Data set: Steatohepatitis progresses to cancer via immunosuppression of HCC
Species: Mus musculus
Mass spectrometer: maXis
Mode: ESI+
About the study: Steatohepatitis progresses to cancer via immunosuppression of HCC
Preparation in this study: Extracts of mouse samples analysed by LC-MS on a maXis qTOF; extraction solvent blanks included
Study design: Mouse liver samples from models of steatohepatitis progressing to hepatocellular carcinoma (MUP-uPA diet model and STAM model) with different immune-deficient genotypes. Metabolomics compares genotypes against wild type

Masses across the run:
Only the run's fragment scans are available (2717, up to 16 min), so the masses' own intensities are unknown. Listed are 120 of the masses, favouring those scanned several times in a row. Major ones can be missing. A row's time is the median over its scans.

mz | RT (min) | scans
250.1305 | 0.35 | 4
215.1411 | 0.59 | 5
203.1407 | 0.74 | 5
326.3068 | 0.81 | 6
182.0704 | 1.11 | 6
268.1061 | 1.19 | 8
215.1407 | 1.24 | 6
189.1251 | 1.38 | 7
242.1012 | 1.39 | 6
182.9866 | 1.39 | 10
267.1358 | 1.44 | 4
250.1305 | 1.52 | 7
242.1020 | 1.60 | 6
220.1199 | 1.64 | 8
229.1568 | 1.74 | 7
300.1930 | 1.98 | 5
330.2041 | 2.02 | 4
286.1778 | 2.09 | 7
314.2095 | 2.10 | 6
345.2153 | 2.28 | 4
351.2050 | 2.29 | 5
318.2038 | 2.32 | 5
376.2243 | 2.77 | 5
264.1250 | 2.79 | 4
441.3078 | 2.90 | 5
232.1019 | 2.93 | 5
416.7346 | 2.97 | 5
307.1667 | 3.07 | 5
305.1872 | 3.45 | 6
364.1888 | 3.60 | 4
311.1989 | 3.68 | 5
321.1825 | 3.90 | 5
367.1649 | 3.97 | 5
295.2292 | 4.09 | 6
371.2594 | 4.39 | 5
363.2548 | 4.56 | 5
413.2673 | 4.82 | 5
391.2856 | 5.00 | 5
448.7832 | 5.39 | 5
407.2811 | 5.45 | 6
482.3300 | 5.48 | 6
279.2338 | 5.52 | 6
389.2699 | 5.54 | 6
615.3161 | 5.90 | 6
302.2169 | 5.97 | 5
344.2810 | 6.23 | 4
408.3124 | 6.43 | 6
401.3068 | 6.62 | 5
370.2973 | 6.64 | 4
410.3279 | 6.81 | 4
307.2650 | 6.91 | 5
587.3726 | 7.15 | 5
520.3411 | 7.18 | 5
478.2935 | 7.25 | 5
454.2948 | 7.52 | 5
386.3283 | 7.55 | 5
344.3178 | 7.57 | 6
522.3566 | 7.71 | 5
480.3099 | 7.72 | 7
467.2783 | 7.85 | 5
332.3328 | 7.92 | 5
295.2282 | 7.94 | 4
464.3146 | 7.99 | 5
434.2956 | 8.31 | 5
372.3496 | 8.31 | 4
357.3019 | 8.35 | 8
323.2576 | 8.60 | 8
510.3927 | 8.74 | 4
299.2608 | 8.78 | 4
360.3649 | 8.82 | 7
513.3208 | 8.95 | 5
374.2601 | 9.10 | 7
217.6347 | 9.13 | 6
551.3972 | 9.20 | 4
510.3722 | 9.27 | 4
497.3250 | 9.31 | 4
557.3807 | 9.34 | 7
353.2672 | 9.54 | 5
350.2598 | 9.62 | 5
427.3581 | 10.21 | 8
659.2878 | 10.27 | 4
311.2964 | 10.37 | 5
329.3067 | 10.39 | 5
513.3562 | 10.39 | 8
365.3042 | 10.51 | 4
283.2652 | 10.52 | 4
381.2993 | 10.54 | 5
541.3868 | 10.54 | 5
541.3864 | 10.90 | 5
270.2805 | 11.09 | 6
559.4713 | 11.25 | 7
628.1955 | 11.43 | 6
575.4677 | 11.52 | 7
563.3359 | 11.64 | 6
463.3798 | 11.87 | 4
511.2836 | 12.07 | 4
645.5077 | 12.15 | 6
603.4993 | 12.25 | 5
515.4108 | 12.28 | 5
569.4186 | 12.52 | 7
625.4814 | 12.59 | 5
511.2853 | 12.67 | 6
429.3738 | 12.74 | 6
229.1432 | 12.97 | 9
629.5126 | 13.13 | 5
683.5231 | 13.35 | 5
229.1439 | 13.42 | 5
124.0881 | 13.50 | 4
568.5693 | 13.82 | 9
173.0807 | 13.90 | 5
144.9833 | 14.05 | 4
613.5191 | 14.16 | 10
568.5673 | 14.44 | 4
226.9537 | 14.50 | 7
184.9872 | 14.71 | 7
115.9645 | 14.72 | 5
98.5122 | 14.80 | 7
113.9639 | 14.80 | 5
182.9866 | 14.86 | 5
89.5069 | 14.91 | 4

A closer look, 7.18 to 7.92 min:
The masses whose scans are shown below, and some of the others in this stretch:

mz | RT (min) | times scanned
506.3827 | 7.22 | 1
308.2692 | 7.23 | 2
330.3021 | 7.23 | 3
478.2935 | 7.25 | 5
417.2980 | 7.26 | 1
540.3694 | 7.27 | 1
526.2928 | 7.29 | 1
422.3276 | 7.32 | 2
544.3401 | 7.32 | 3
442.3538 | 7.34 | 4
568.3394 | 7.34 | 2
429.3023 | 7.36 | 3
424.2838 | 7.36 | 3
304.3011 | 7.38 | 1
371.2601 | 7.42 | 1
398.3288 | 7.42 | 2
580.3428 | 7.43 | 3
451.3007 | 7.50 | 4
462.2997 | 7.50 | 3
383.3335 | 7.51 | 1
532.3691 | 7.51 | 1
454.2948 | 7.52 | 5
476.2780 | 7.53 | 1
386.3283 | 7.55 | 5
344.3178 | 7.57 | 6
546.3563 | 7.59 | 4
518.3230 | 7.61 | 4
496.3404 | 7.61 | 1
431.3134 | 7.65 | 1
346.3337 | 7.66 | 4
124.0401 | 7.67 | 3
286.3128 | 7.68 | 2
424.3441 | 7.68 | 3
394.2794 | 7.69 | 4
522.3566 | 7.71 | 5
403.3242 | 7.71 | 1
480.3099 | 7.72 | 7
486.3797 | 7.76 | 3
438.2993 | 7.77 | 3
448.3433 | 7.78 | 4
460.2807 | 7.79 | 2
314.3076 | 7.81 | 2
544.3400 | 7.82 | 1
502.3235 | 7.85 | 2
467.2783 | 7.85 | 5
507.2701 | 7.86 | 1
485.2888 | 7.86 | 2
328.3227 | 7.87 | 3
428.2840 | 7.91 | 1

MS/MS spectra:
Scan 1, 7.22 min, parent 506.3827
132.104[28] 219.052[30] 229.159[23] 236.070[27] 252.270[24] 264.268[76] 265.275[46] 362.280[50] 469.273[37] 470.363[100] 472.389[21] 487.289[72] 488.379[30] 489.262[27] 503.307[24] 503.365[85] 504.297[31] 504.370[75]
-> Composition C30H52NO5+; not identified further. A better scan would help confirm this.

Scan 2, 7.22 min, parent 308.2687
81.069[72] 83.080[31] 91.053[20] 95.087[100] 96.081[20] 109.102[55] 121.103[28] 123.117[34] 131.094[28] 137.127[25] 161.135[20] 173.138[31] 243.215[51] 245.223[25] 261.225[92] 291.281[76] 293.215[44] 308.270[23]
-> By mass alone: 95.087 C7H11+.

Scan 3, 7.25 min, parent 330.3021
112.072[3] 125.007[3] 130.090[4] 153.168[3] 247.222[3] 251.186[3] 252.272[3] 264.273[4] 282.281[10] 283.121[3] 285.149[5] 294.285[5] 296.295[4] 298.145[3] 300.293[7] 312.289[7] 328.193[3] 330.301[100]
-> Tentative composition C19H40NO3+.

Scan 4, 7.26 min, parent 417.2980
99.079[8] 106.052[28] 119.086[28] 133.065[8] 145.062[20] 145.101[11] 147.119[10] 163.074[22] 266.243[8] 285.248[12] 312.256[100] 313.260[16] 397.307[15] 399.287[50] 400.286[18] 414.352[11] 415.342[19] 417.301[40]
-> C21H41N2O6+; most likely C21H40N2O6 as [M+H]+. No structure assigned. A better scan would help confirm this.
Peaks: 119.086 C9H11+ | 133.065 C9H9O+ | 145.062 C5H9N2O3+ | 145.101 C11H13+ | 147.119 C11H15+ | 312.256 C18H34NO3+ | 399.287 C21H39N2O5+ | 417.301 precursor
Candidates for C21H40N2O6 [M+H]+, with the chance of each: 0.11 CCCCCCCCCCCCCC(O)CC(=O)NCC(=O)NC(CO)C(=O)O (in silico) | 0.04 CC(C)CCCCCCCCCCC(O)CC(=O)NCC(=O)NC(CO)C(=O)O (in silico) | 0.85 none of these

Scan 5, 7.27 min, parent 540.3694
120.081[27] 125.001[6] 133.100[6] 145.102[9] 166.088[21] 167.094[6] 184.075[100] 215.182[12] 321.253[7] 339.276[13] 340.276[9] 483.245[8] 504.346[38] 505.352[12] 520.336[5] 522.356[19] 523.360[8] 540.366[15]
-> Tentative formulas, best first: C31H51NNaO5+, score 0.12. Losses from the precursor: 2 H2O to 504.346. By mass alone: 145.102 C11H13+, 120.081 C8H10N+. Possible markers: 120.081 (phenylalanine immonium).

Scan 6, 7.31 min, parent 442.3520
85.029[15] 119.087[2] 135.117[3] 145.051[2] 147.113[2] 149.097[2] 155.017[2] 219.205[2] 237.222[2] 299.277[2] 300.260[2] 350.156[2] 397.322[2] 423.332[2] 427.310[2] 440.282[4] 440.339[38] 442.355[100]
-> Tentative composition C25H48NO5+. A better scan would help confirm this.

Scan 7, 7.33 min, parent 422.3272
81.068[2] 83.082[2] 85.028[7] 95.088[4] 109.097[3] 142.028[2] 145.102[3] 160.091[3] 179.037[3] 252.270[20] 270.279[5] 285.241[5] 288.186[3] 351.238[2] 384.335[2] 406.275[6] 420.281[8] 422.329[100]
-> Composition C25H44NO4+; not identified further. A better scan would help confirm this.

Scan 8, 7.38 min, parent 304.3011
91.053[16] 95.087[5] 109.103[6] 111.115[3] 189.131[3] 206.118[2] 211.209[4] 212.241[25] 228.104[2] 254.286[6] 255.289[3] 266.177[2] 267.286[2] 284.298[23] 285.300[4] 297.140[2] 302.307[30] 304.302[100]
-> Composition C21H38N+; not identified further. A better scan would help confirm this.

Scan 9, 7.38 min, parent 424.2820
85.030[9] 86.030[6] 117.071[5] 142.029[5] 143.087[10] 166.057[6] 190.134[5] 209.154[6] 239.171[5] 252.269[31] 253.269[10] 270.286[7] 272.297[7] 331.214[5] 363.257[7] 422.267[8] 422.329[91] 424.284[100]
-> Tentative composition C20H43NO6P+. A better scan would help confirm this.

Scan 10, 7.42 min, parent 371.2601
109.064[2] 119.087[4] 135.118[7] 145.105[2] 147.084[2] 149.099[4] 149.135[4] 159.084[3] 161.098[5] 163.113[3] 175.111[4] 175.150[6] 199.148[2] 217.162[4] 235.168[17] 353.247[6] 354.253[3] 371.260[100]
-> Likely 3-oxochola-4,6-dien-24-oate, CC(CCC(=O)O)C1CCC2C3C=CC4=CC(=O)CCC4(C)C3CCC12C (C24H34O3, [M+H]+). Likely class: Steroids and steroid derivatives.
Peaks: 109.064 C7H9O+ | 119.087 C9H11+ | 135.118 C10H15+ | 161.098 C11H13O+ | 163.113 C11H15O+ | 175.111 C12H15O+ | 175.150 C13H19+ | 199.148 C15H19+ | 217.162 C15H21O+ | 235.168 C15H23O2+ | 353.247 C24H33O2+ | 371.260 precursor
Candidates for C24H34O3 [M+H]+, with the chance of each: 0.78 3-oxochola-4,6-dien-24-oate, CC(CCC(=O)O)C1CCC2C3C=CC4=CC(=O)CCC4(C)C3CCC12C | 0.03 C=CCC1CC2=CC(=O)CCC2(C)C2CCC3(C)C(CC(=O)O)CCC3C12 | 0.19 none of these

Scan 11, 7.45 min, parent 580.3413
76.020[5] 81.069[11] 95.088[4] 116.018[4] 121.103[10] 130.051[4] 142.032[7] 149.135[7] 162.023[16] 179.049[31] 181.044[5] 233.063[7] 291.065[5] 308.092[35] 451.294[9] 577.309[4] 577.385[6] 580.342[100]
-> [M+H]+ of C30H49N3O6S; a weak lead is CC(C)=CCCC(C)=CCCC(C)=CCCC(C)=CCSCC(NC(=O)CCC(N)C(=O)O)C(=O)NCC(=O)O or something close to it. Likely class: Carboxylic acids and derivatives.
Peaks: 81.069 C6H9+ | 116.018 C4H6NOS+ | 121.103 C9H13+ | 130.051 C5H8NO3+ | 142.032 C6H8NOS+ | 162.023 C5H8NO3S+ | 181.044 C8H9N2OS+ | 580.342 precursor

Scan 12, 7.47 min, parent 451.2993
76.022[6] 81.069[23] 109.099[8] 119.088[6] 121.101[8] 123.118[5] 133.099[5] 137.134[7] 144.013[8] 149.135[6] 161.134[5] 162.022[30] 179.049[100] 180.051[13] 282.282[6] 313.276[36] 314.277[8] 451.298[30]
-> Tentative composition C25H43N2O3S+. A better scan would help confirm this.
Peaks: 76.022 C2H6NS+ | 81.069 C6H9+ | 119.088 C9H11+ | 121.101 C9H13+ | 123.118 C9H15+ | 133.099 C5H13N2O2+ | 137.134 C10H17+ | 144.013 C5H6NO2S+ | 161.134 C12H17+ | 162.022 C5H8NO3S+ | 282.282 C18H36NO+ | 313.276 C19H37O3+ | 451.298 precursor
Candidates for C25H42N2O3S [M+H]+, with the chance of each: 0.27 S-[(2E,6E,10E)-geranylgeranyl]-cysteinylglycine, CC(C)=CCCC(C)=CCCC(C)=CCCC(C)=CCSCC(N)C(=O)NCC(=O)O | 0.73 none of these

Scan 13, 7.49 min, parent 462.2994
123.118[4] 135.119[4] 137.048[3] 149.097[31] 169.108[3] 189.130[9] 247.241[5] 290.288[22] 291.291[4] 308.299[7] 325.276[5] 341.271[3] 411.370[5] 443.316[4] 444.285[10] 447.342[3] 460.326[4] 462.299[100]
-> Tentative composition C23H45NO6P+. A better scan would help confirm this.
Peaks: 123.118 C9H15+ | 149.097 C10H13O+ | 189.130 C13H17O+ | 290.288 C20H36N+ | 308.299 C20H38NO+ | 325.276 C20H37O3+ | 462.299 precursor

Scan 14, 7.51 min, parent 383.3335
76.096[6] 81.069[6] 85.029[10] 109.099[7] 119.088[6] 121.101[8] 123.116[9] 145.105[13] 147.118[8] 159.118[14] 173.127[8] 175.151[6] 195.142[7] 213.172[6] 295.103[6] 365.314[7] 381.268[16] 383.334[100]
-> Tentative composition C27H43O+. A better scan would help confirm this.

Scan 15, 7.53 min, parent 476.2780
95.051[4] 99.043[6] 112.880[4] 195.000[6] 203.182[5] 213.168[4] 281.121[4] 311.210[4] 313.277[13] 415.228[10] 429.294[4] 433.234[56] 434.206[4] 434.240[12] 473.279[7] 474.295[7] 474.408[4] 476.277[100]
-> A weak lead: LPE 16:0, C21H44NO7P, [M+Na]+.
Peaks: 95.051 C6H7O+ | 203.182 C15H23+ | 313.277 C19H37O3+ | 415.228 C19H37NaO6P+ | 433.234 C19H39NaO7P+ | 476.277 precursor

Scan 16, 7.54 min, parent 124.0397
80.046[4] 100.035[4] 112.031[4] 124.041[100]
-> Tentative composition C6H6NO2+.

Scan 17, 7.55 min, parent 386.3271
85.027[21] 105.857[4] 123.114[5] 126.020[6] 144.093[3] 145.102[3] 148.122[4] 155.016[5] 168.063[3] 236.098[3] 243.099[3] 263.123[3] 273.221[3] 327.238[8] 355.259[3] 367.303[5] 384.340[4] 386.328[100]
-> Tentative composition C22H44NO4+. A better scan would help confirm this.

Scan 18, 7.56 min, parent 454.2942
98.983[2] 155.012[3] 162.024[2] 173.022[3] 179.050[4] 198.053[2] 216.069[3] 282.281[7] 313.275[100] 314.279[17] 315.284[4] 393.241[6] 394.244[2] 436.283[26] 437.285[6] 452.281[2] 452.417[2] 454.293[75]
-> Appears at about the same time as scan 15, and together they fit one molecule, C21H44NO7P, as [M+Na]+ there and [M+H]+ here. [M+H]+ of LPE 16:0, C21H44NO7P (rule-based lipid annotation).
Peaks: 282.281 C18H36NO+ | 313.275 C19H37O3+ | 393.241 C19H38O6P+ | 436.283 C21H43NO6P+ | 454.293 precursor

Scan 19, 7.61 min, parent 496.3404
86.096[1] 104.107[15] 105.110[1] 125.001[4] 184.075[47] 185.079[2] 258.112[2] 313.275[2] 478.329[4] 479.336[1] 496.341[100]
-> Fragments are those of a lysophosphatidylcholine. Mass fits LPC 16:0, C24H50NO7P, as [M+H]+.
Peaks: 104.107 C5H14NO+ | 125.001 C2H6O4P+ | 184.075 C5H15NO4P+ | 313.275 C19H37O3+ | 478.329 C24H49NO6P+ | 496.341 precursor

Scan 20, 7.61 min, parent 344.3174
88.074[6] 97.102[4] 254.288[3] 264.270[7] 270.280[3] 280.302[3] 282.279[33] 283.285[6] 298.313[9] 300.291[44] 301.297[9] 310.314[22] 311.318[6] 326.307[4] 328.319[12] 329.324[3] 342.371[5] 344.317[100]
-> Tentative composition C20H42NO3+. A better scan would help confirm this.
Peaks: 97.102 C7H13+ | 254.288 C17H36N+ | 264.270 C18H34N+ | 270.280 C17H36NO+ | 280.302 C19H38N+ | 282.279 C18H36NO+ | 298.313 C19H40NO+ | 300.291 C18H38NO2+ | 326.307 C20H40NO2+ | 344.317 precursor

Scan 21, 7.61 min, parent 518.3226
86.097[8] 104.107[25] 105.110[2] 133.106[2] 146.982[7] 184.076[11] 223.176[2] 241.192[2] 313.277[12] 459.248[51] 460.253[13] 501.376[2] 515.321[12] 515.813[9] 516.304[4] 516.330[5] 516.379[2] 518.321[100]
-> Elutes with scan 19, and together they fit one molecule, C24H50NO7P, as [M+H]+ there and [M+Na]+ here. A weak lead: LPC 16:0, C24H50NO7P, [M+Na]+.
Peaks: 86.097 C5H12N+ | 104.107 C5H14NO+ | 146.982 C2H5NaO4P+ | 313.277 C19H37O3+ | 459.248 C21H41NaO7P+ | 518.321 precursor

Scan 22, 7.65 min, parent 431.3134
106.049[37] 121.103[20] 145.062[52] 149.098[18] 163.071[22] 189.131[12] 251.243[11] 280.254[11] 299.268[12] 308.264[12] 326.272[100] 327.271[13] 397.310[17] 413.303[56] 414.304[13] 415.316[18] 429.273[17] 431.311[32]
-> Tentative composition C22H43N2O6+.
Peaks: 106.049 C3H8NO3+ | 121.103 C9H13+ | 145.062 C5H9N2O3+ | 163.071 C5H11N2O4+ | 326.272 C19H36NO3+ | 413.303 C22H41N2O5+ | 431.311 precursor

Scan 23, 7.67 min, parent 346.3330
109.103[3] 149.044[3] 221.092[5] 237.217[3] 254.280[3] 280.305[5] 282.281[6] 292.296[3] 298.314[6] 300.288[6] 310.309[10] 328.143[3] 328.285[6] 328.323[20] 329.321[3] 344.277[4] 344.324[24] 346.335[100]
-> Tentative composition C20H44NO3+.

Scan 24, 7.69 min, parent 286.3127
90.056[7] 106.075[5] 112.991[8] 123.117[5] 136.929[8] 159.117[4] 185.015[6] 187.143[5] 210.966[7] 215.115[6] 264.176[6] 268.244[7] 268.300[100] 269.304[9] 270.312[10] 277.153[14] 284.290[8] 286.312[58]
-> A weak lead: SPB 18:0;O, C18H39NO, [M+H]+.
Peaks: 123.117 C9H15+ | 268.300 C18H38N+ | 286.312 precursor

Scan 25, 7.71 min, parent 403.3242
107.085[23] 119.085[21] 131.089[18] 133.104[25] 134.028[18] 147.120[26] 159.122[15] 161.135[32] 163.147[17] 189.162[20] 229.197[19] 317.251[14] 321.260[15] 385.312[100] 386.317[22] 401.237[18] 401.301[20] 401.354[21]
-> Tentative composition C26H43O3+.

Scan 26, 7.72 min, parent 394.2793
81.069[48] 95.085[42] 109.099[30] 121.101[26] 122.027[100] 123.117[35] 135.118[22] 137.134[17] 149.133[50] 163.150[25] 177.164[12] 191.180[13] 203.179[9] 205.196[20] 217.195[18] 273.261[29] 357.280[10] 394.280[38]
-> [M+H]+ of C23H39NO2S; best candidate, uncertain: S-geranylgeranyl-cysteine, CC(C)=CCCC(C)=CCCC(C)=CCCC(C)=CCSCC(N)C(=O)O. Likely class: Prenol lipids.
Peaks: 81.069 C6H9+ | 95.085 C7H11+ | 121.101 C9H13+ | 122.027 C3H8NO2S+ | 123.117 C9H15+ | 135.118 C10H15+ | 137.134 C10H17+ | 149.133 C11H17+ | 163.150 C12H19+ | 177.164 C13H21+ | 191.180 C14H23+ | 203.179 C15H23+ | 205.196 C15H25+ | 217.195 C16H25+ | 394.280 precursor
Candidates for C23H39NO2S [M+H]+, with the chance of each: 0.55 S-geranylgeranyl-cysteine, CC(C)=CCCC(C)=CCCC(C)=CCCC(C)=CCSCC(N)C(=O)O | 0.06 CC(C)=CCCC(C)=CCC(C=C(C)CCC=C(C)C)SCC(N)C(=O)O | 0.05 CC(C)=CCCC(C)=CCCC(C)=CCCC(C)=CCNC(CS)C(=O)O | 0.03 CC(C)=CCCC(C)=CCCC(C)=CCCC(C)=CCOC(=O)C(N)CS | 0.31 none of these

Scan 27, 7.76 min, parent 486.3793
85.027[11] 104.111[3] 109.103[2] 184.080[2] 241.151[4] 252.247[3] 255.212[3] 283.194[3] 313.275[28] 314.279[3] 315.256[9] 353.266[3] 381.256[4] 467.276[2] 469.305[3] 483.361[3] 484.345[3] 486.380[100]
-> By mass alone: 109.103 C8H13+.

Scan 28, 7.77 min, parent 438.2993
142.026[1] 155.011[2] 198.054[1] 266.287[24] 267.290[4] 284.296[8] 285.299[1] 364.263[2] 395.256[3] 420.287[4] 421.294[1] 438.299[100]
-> [M+H]+ of C21H44NO6P. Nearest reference: LPE O-16:1; the fit is partial.
Peaks: 142.026 C2H9NO4P+ | 155.011 C3H8O5P+ | 198.054 C5H13NO5P+ | 266.287 C18H36N+ | 284.296 C18H38NO+ | 364.263 C18H39NO4P+ | 420.287 C21H43NO5P+ | 438.299 precursor

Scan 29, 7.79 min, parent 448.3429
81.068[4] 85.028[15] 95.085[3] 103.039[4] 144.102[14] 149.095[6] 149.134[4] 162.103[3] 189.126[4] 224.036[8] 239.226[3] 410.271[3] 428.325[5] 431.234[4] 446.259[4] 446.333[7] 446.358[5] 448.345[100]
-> Tentative composition C27H46NO4+.

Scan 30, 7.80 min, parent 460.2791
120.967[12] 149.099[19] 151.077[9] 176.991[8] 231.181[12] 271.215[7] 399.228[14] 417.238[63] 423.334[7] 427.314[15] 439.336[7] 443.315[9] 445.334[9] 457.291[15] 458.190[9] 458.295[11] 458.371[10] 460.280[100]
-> Comes out with scan 28, and together they fit one molecule, C21H44NO6P, as [M+H]+ there and [M+Na]+ here. The ion is then C21H44NNaO6P+.

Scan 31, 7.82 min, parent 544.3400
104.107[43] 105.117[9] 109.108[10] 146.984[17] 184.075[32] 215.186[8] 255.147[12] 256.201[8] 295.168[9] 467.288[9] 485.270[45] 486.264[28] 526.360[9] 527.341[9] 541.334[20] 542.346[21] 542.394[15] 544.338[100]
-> Probably LPC 18:1, C26H52NO7P, as [M+Na]+. A better scan would help confirm this.
Peaks: 104.107 C5H14NO+ | 146.984 C4H4O4P+ | 485.270 C23H43NaO7P+ | 486.264 C22H42NNaO7P+ | 544.338 precursor

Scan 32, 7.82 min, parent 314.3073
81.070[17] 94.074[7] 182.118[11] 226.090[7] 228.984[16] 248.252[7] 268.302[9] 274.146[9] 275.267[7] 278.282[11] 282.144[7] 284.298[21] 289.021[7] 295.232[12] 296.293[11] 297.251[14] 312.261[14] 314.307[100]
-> Tentative composition C19H40NO2+.

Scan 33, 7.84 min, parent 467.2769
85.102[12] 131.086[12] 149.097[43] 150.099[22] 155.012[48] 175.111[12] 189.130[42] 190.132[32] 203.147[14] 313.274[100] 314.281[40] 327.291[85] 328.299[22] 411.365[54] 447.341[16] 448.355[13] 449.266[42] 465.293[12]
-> A weak lead: LPG 16:0, C22H45O9P, [M+H-H2O]+.
Peaks: 85.102 C6H13+ | 131.086 C10H11+ | 149.097 C10H13O+ | 189.130 C13H17O+ | 313.274 C19H37O3+ | 327.291 C20H39O3+ | 449.266 C22H42O7P+

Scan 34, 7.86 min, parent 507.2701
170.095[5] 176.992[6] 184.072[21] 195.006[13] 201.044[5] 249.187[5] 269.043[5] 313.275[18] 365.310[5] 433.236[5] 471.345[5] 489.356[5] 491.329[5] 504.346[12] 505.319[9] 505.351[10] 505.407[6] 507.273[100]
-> Not annotated.

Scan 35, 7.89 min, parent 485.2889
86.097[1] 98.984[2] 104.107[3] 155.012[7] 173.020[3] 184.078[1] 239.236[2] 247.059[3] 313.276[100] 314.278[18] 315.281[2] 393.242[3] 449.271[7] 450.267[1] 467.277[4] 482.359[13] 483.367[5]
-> Appears at about the same time as scan 33, and together they fit one molecule, C22H45O9P, as [M+H-H2O]+ there and [M+H]+ here. LPG 16:0, C22H45O9P, [M+H]+ (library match).
Peaks: 155.012 C3H8O5P+ | 173.020 C3H10O6P+ | 239.236 C16H31O+ | 313.276 C19H37O3+ | 393.242 C19H38O6P+ | 449.271 C22H42O7P+

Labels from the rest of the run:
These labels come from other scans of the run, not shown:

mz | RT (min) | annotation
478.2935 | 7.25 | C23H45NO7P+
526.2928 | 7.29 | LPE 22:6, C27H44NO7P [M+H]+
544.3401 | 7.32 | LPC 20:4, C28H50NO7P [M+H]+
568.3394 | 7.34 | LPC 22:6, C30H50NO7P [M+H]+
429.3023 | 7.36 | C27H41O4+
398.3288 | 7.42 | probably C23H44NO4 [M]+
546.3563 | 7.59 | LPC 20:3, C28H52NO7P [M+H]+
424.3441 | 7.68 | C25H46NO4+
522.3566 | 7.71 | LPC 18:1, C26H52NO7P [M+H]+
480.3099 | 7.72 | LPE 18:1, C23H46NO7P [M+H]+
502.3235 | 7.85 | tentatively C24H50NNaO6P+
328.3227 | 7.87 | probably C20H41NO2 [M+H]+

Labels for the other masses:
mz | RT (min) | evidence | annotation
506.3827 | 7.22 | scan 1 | probably C30H52NO5+
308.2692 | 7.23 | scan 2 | unassigned
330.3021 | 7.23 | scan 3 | tentatively C19H40NO3+
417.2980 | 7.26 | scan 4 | probably C21H40N2O6 [M+H]+
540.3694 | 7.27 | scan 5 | unassigned
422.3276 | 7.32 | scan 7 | probably C25H44NO4+
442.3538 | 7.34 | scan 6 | tentatively C25H48NO5+
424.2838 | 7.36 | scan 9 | tentatively C20H43NO6P+
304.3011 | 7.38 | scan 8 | probably C21H38N+
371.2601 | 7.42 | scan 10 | likely 3-oxochola-4,6-dien-24-oate, C24H34O3 [M+H]+
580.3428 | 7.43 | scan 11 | tentatively CC(C)=CCCC(C)=CCCC(C)=CCCC(C)=CCSCC(NC(=O)CCC(N)C(=O)O)C(=O)NCC(=O)O or an isomer, C30H49N3O6S [M+H]+
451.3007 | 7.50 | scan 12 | tentatively C25H43N2O3S+
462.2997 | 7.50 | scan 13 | tentatively C23H45NO6P+
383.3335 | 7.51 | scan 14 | tentatively C27H43O+
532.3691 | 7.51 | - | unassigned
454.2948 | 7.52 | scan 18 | LPE 16:0, C21H44NO7P [M+H]+
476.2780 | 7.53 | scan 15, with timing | probably [M+Na]+ of the molecule that gives 454.2948 (LPE 16:0)
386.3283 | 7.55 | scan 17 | tentatively C22H44NO4+
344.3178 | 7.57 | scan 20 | tentatively C20H42NO3+
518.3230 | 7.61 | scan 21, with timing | probably [M+Na]+ of the molecule that gives 496.3404 (LPC 16:0)
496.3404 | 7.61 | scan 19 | LPC 16:0, C24H50NO7P [M+H]+
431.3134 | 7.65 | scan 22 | tentatively C22H43N2O6+
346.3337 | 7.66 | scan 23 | tentatively C20H44NO3+
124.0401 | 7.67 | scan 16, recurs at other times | tentatively C6H6NO2+ (perhaps background, or a peak's tail)
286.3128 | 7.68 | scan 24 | tentatively SPB 18:0;O, C18H39NO [M+H]+
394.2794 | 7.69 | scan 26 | tentatively S-geranylgeranyl-cysteine, C23H39NO2S [M+H]+
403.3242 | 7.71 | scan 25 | tentatively C26H43O3+
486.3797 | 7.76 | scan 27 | unassigned
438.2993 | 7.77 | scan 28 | tentatively LPE O-16:1 or an isomer, C21H44NO6P [M+H]+
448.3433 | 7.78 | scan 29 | tentatively C27H46NO4+
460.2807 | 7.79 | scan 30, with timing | probably [M+Na]+ of the molecule that gives 438.2993 (tentatively LPE O-16:1 or an isomer)
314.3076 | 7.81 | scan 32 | tentatively C19H40NO2+
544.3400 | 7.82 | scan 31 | likely LPC 18:1, C26H52NO7P [M+Na]+
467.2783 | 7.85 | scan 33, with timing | probably [M+H-H2O]+ of the molecule that gives 485.2888 (putatively LPG 16:0)
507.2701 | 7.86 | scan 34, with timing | probably [M+Na]+ of the molecule that gives 485.2888 (putatively LPG 16:0)
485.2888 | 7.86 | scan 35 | putatively LPG 16:0, C22H45O9P [M+H]+
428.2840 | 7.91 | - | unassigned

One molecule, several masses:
- At 7.52 min, 2 masses probably come from one molecule, LPE 16:0 (C21H44NO7P): 454.2948 [M+H]+ and 476.2780 [M+Na]+.
- At 7.61 min, 2 masses probably come from one molecule, LPC 16:0 (C24H50NO7P): 496.3404 [M+H]+ and 518.3230 [M+Na]+.
- At 7.77 min, 2 masses probably come from one molecule, tentatively LPE O-16:1 or an isomer (C21H44NO6P): 438.2993 [M+H]+ and 460.2807 [M+Na]+.
- At 7.86 min, 3 masses probably come from one molecule, putatively LPG 16:0 (C22H45O9P): 485.2888 [M+H]+, 507.2701 [M+Na]+ and 467.2783 [M+H-H2O]+.